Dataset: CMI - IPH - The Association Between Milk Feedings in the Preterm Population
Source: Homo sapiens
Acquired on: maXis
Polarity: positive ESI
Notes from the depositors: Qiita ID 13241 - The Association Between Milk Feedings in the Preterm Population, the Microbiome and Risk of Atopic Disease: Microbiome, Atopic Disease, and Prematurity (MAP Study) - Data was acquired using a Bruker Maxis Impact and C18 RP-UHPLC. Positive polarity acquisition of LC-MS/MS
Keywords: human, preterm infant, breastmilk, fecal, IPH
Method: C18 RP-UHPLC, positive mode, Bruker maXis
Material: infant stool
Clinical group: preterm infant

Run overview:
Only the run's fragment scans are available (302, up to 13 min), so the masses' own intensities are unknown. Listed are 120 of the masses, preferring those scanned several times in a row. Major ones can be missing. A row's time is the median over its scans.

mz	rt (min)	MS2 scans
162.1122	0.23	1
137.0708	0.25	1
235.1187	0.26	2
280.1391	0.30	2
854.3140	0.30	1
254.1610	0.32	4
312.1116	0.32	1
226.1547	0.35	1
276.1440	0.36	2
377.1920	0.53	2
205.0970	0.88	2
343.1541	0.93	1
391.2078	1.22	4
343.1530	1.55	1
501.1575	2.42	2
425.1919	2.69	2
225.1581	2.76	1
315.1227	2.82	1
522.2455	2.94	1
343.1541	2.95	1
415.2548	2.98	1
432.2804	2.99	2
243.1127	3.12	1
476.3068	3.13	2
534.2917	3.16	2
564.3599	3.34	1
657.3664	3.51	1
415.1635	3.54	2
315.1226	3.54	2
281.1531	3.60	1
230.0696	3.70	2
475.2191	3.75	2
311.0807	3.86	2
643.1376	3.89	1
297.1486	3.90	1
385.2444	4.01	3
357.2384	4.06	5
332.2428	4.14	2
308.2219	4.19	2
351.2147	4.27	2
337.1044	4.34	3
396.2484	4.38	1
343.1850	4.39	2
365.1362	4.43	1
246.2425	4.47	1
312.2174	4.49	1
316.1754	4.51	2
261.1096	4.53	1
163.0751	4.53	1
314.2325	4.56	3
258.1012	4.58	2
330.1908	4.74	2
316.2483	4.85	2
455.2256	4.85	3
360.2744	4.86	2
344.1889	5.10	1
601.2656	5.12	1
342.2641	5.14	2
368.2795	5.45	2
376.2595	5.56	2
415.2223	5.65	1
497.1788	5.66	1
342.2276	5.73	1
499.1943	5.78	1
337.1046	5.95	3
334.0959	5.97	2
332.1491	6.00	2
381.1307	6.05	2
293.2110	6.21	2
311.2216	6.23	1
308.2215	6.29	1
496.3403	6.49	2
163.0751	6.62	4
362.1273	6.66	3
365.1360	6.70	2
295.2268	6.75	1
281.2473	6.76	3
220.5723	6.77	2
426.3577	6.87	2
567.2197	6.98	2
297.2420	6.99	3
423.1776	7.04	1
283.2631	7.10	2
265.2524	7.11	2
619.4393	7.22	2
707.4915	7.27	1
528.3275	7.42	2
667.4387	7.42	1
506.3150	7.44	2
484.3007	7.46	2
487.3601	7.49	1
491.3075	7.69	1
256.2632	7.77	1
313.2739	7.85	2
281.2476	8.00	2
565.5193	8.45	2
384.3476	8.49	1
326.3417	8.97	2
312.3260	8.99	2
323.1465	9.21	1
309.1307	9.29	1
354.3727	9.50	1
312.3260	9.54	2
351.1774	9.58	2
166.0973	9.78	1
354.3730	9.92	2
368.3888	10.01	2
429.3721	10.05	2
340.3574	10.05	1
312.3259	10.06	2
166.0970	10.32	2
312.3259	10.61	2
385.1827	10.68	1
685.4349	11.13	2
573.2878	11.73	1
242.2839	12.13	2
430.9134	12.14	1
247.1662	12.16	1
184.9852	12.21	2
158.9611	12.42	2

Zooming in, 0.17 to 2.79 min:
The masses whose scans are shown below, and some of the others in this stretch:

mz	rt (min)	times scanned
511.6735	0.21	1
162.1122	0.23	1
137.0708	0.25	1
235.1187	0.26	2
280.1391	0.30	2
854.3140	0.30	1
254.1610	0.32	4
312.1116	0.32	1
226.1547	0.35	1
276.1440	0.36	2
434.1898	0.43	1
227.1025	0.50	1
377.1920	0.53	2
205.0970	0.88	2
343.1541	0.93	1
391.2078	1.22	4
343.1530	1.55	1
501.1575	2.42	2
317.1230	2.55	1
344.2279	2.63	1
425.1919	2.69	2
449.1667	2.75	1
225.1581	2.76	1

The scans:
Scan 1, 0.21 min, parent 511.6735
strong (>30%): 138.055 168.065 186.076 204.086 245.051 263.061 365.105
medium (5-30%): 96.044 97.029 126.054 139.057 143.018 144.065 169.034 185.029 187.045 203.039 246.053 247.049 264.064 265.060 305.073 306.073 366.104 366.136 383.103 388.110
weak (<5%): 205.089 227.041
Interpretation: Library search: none. Formula: undetermined. Low-mass fragments fit 144.065 C6H10NO3+, 138.055 C7H8NO2+.

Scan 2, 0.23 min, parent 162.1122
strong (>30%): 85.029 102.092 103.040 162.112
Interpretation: Ion formula C7H16NO3+; adduct and structure open. (p = 1.00).
Peak assignments: 162.112 C7H16NO3+ precursor | 103.040 C4H7O3+ loss of C3H9N | 102.092 C5H12NO+ loss of C2H4O2 | 85.029 C4H5O2+

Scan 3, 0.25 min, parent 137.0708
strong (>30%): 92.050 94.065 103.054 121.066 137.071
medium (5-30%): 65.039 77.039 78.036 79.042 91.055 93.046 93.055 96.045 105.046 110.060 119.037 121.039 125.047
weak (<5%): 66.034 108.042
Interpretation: Ion formula C7H9N2O+; adduct and structure open. (p = 1.00). Class: Pyridines and derivatives.
Peak assignments: 137.071 C7H9N2O+ precursor | 121.039 C6H5N2O+ loss of CH4 | 110.060 C6H8NO+ loss of HCN | 105.046 C6H5N2+ loss of CH4O | 94.065 C6H8N+ loss of HNCO | 93.046 C5H5N2+ loss of C2H4O | 92.050 C6H6N+ loss of CH3NO | 79.042 C5H5N+• | 77.039 C6H5+ loss of CH4N2O | 66.034 C4H4N+ loss of C3H5NO | 65.039 C5H5+ loss of C2H4N2O
Structure candidates for C7H9N2O [M]+, most likely first: 1-Methylnicotinamide, C[n+]1cccc(C(N)=O)c1 0.41 | not listed 0.59

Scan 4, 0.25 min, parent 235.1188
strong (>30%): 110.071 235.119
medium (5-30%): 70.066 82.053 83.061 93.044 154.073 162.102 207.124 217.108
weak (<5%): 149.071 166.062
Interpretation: Cyclo(his-pro), C11H14N4O2, [M+H]+, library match (level 2). SMILES O=C1NC(Cc2cnc[nH]2)C(=O)N2CCCC12 Stereochemistry is not determined.
Peak assignments: 235.119 C11H15N4O2+ precursor | 217.108 C11H13N4O+ loss of H2O | 207.124 C10H15N4O+ loss of CO | 166.062 C7H8N3O2+ loss of C4H7N | 162.102 C9H12N3+ loss of C2H3NO2 | 149.071 C8H9N2O+ loss of C3H6N2O | 110.071 C5H8N3+ | 93.044 C5H5N2+ | 83.061 C4H7N2+

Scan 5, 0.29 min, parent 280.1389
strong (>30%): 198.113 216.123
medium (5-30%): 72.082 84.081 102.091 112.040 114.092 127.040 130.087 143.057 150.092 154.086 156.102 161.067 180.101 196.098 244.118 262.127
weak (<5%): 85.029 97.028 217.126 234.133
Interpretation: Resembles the [M+H]+ spectrum of a known compound (CC(C)(C)C(N)C(=O)OCC(=O)C(O)C(O)C(O)CO, m/z 294.1547); the precursor differs by -CH2. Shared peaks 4, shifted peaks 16. Likely C11H21NO7, observed as [M+H]+. The formula is firmer than the structure.
Peak assignments: 262.127 C11H20NO6+ loss of H2O | 244.118 C11H18NO5+ loss of 2 H2O | 234.133 C10H20NO5+ loss of CH2O2 | 216.123 C10H18NO4+ loss of CH2O2 + H2O | 198.113 C10H16NO3+ | 196.098 C10H14NO3+ | 156.102 C8H14NO2+ | 154.086 C8H12NO2+ | 150.092 C9H12NO+ | 130.087 C6H12NO2+ | 114.092 C6H12NO+ | 102.091 C5H12NO+ | 97.028 C5H5O2+ | 85.029 C4H5O2+ | 84.081 C5H10N+

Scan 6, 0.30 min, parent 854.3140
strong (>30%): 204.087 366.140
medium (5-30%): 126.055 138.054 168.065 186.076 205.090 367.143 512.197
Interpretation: Likely formula C32H55NO25 ([M+H]+, ion C32H56NO25+). (p = 0.96). Class: Organooxygen compounds.
Peak assignments: 512.197 C20H34NO14+ | 366.140 C14H24NO10+ | 204.087 C8H14NO5+ | 186.076 C8H12NO4+ | 168.065 C8H10NO3+ | 138.054 C7H8NO2+ | 126.055 C6H8NO2+
Structure candidates for C32H55NO25 [M+H]+, most likely first: CC(=O)NC1C(OC2C(O)C(CO)OC(OC3C(CO)OC(O)C(O)C3O)C2O)OC(CO)C(OC2OC(C)C(O)C(O)C2O)C1OC1OC(CO)C(O)C(O)C1O 0.05 | Glycan LNFP III, CC(=O)NC1C(OC2C(O)C(CO)OC(OC3C(CO)OC(O)C(O)C3O)C2O)OC(CO)C(OC2OC(CO)C(O)C(O)C2O)C1OC1OC(C)C(O)C(O)C1O 0.05 | CC(=O)NC1C(OC2C(CO)OC(OC3C(CO)OC(O)C(O)C3O)C(O)C2O)OC(CO)C(OC2OC(CO)C(O)C(O)C2O)C1OC1OC(C)C(O)C(O)C1O 0.04 | Lacto-N-fucopentaose-2, CC(=O)NC1C(OC2C(O)C(CO)OC(OC(C(O)CO)C(O)C(O)C=O)C2O)OC(CO)C(OC2OC(C)C(O)C(O)C2O)C1OC1OC(CO)C(O)C(O)C1O 0.04 | not listed 0.82

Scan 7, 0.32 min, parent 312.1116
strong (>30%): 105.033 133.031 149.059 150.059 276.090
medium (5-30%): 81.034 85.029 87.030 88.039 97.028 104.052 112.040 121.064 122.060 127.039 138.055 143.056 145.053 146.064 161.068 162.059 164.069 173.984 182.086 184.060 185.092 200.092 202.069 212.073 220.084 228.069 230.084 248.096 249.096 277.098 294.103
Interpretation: Likely formula C11H21NO7S ([M+H]+, ion C11H22NO7S+). This scan alone may not settle the call. (p = 0.74).
Peak assignments: 276.090 C11H18NO5S+ loss of 2 H2O | 248.096 C10H18NO4S+ loss of CH2O2 + H2O | 230.084 C10H16NO3S+ | 228.069 C10H14NO3S+ | 212.073 C10H14NO2S+ | 200.092 C9H14NO4+ | 184.060 C8H10NO4+ | 162.059 C6H12NO2S+ | 150.059 C5H12NO2S+ | 149.059 C9H9O2+ | 146.064 C6H12NOS+ | 138.055 C7H8NO2+ | 133.031 C5H9O2S+ | 127.039 C6H7O3+ | 122.060 C7H8NO+ | 121.064 C8H9O+ | 112.040 C5H6NO2+ | 105.033 C7H5O+ | 104.052 C4H10NS+ | 97.028 C5H5O2+ | 88.039 C3H6NO2+ | 85.029 C4H5O2+ | 81.034 C5H5O+

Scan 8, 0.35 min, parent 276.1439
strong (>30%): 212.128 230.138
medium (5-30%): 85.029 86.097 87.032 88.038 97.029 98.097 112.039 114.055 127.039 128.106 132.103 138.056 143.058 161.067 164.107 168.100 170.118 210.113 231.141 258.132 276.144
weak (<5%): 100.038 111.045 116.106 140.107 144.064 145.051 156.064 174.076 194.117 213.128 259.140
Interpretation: Ion formula C12H22NO6+; adduct and structure open. (p = 1.00). Class: Carboxylic acids and derivatives.
Peak assignments: 276.144 C12H22NO6+ precursor | 230.138 C11H20NO4+ loss of CH2O2 | 212.128 C11H18NO3+ loss of CH2O2 + H2O | 210.113 C11H16NO3+ | 194.117 C11H16NO2+ | 174.076 C7H12NO4+ | 170.118 C9H16NO2+ | 164.107 C10H14NO+ | 140.107 C8H14NO+ | 138.056 C7H8NO2+ | 132.103 C6H14NO2+ | 128.106 C7H14NO+ | 127.039 C6H7O3+ | 116.106 C6H14NO+ | 114.055 C5H8NO2+ | 112.039 C5H6NO2+ | 100.038 C4H6NO2+ | 98.097 C6H12N+ | 97.029 C5H5O2+ | 88.038 C3H6NO2+ | 86.097 C5H12N+

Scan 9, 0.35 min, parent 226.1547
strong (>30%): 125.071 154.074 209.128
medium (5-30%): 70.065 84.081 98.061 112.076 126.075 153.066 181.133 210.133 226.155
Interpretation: Likely formula C11H19N3O2 ([M+H]+, ion C11H20N3O2+). (p = 0.82). Class: Carboxylic acids and derivatives.
Peak assignments: 226.155 C11H20N3O2+ precursor | 209.128 C11H17N2O2+ loss of NH3 | 181.133 C10H17N2O+ loss of CH3NO | 154.074 C7H10N2O2+• | 153.066 C7H9N2O2+ loss of C4H11N | 125.071 C6H9N2O+ | 112.076 C6H10NO+ | 98.061 C5H8NO+ | 84.081 C5H10N+ | 70.065 C4H8N+

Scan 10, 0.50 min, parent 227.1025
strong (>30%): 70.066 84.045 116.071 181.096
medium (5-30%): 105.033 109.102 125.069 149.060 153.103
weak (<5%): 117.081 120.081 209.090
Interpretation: [M+H]+ of PyroGlu-Pro (C10H14N2O4); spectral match. O=C1CCC(C(=O)N2CCCC2C(=O)O)N1 Stereochemistry is not determined. Belongs to Carboxylic acids and derivatives.
Peak assignments: 181.096 C9H13N2O2+ loss of CH2O2 | 116.071 C5H10NO2+ | 84.045 C4H6NO+ | 70.066 C4H8N+ pyrrolinium (proline/pyrrolidine immonium)

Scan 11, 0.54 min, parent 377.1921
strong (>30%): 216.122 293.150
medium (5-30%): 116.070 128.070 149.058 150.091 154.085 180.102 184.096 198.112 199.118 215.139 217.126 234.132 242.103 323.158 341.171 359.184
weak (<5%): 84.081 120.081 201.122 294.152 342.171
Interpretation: Likely formula C16H28N2O8 ([M+H]+, ion C16H29N2O8+). (p = 0.98). Class: Carboxylic acids and derivatives.
Peak assignments: 341.171 C16H25N2O6+ loss of 2 H2O | 293.150 C15H21N2O4+ | 242.103 C11H16NO5+ | 216.122 C10H18NO4+ | 215.139 C10H19N2O3+ | 198.112 C10H16NO3+ | 184.096 C9H14NO3+ | 180.102 C10H14NO2+ | 150.091 C9H12NO+ | 128.070 C6H10NO2+ | 120.081 C8H10N+ | 116.070 C5H10NO2+ | 84.081 C5H10N+
Structure candidates for C16H28N2O8 [M+H]+, most likely first: CC(C)C(NCC(=O)C(O)C(O)C(O)CO)C(=O)N1CCCC1C(=O)O (in silico) 0.14 | not listed 0.86

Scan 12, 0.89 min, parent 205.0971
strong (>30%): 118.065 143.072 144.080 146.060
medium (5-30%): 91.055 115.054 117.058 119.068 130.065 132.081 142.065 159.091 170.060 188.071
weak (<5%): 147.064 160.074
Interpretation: C11H12N2O2, seen as [M+H]+. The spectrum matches Tryptophan, NC(Cc1c[nH]c2ccccc12)C(=O)O (MSI level 2).
Peak assignments: 170.060 C11H8NO+ loss of H2O + NH3 | 159.091 C10H11N2+ tryptophan immonium | 146.060 C9H8NO+ loss of C2H5NO | 144.080 C10H10N+ loss of CH3NO2 | 143.072 C10H9N+• | 142.065 C10H8N+ loss of CH5NO2 | 132.081 C9H10N+ loss of C2H3NO2 | 130.065 C9H8N+ indolylmethyl (quinolinium) | 118.065 C8H8N+ loss of C3H5NO2 | 117.058 C8H7N+• | 115.054 C9H7+ loss of C2H6N2O2 | 91.055 C7H7+

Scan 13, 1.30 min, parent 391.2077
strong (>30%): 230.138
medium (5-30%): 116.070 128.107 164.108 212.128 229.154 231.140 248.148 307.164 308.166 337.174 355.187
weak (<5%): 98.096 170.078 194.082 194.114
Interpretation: Likely formula C17H30N2O8 ([M+H]+, ion C17H31N2O8+). (p = 0.93). Class: Carboxylic acids and derivatives.
Peak assignments: 355.187 C17H27N2O6+ loss of 2 H2O | 337.174 C17H25N2O5+ loss of 3 H2O | 307.164 C16H23N2O4+ | 248.148 C11H22NO5+ | 230.138 C11H20NO4+ | 229.154 C11H21N2O3+ | 212.128 C11H18NO3+ | 164.108 C10H14NO+ | 128.107 C7H14NO+ | 116.070 C5H10NO2+ | 98.096 C6H12N+
Structure candidates for C17H30N2O8 [M+H]+, most likely first: CC(C)CC(NCC(=O)C(O)C(O)C(O)CO)C(=O)N1CCCC1C(=O)O (in silico) 0.17 | CCC(C)C(NCC(=O)C(O)C(O)C(O)CO)C(=O)N1CCCC1C(=O)O (in silico) 0.03 | not listed 0.80

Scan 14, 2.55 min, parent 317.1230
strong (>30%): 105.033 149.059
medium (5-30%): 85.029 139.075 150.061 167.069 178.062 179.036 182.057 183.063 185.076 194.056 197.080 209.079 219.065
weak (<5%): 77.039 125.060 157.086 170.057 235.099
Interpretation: Likely formula C14H20O8 ([M+H]+, ion C14H21O8+). This scan alone may not settle the call. (p = 0.77).
Peak assignments: 219.065 C12H11O4+ | 197.080 C10H13O4+ | 194.056 C10H10O4+• | 182.057 C9H10O4+• | 178.062 C10H10O3+• | 167.069 C9H11O3+ | 157.086 C8H13O3+ | 149.059 C9H9O2+ | 139.075 C8H11O2+ | 125.060 C7H9O2+ | 105.033 C7H5O+ | 85.029 C4H5O2+ | 77.039 C6H5+

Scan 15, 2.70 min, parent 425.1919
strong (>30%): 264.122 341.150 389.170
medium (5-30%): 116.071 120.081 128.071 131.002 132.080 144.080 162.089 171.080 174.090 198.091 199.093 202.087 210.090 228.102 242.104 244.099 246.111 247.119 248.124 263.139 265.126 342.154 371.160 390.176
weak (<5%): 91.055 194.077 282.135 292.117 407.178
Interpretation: Likely formula C20H28N2O8 ([M+H]+, ion C20H29N2O8+). (p = 0.99). Class: Carboxylic acids and derivatives.
Peak assignments: 389.170 C20H25N2O6+ loss of 2 H2O | 371.160 C20H23N2O5+ loss of 3 H2O | 341.150 C19H21N2O4+ | 292.117 C15H18NO5+ | 264.122 C14H18NO4+ | 263.139 C14H19N2O3+ | 228.102 C14H14NO2+ | 210.090 C14H12NO+ | 202.087 C12H12NO2+ | 198.091 C13H12NO+ | 174.090 C11H12NO+ | 171.080 C12H11O+ | 144.080 C10H10N+ | 132.080 C9H10N+ | 128.071 C6H10NO2+ | 120.081 C8H10N+ | 116.071 C5H10NO2+
Structure candidates for C20H28N2O8 [M+H]+, most likely first: O=C(CNC(Cc1ccccc1)C(=O)N1CCCC1C(=O)O)C(O)C(O)C(O)CO (in silico) 0.19 | O=C(O)C1CCCN1C(=O)C(Cc1ccccc1)NCC1(O)OC(CO)C(O)C1O (in silico) 0.04 | not listed 0.77

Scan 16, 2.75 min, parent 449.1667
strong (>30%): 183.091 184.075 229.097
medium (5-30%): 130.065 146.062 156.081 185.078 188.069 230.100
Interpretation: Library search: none. Formula: undetermined. Low-mass fragments fit 156.081 C11H10N+, 130.065 C9H8N+. Often a marker: 130.065 (indole methylene); isomers are possible.

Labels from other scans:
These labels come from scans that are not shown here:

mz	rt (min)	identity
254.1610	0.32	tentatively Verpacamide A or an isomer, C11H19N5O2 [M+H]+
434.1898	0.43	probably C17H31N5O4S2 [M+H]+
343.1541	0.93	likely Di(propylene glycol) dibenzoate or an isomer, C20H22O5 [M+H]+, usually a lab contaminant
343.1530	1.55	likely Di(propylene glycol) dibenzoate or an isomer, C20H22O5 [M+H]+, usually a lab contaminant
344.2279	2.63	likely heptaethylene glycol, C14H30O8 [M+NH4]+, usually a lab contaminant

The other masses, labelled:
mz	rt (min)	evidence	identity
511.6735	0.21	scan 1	unknown
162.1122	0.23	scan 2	C7H16NO3+
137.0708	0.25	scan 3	C7H9N2O+
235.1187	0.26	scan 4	putatively Cyclo(his-pro), C11H14N4O2 [M+H]+
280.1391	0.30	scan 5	probably C11H21NO7 [M+H]+
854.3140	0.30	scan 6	probably C32H55NO25 [M+H]+
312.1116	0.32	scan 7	probably C11H21NO7S [M+H]+
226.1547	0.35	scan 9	probably C11H19N3O2 [M+H]+
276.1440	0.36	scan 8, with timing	C12H22NO6+, though it may just be [M+Na]+ of the molecule that gives 254.1610 (tentatively Verpacamide A or an isomer)
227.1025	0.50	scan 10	putatively PyroGlu-Pro, C10H14N2O4 [M+H]+
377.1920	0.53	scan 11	probably C16H28N2O8 [M+H]+
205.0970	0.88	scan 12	putatively Tryptophan, C11H12N2O2 [M+H]+
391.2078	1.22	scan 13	probably C17H30N2O8 [M+H]+
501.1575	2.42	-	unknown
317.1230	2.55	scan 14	probably C14H20O8 [M+H]+
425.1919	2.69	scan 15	probably C20H28N2O8 [M+H]+
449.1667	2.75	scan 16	unknown
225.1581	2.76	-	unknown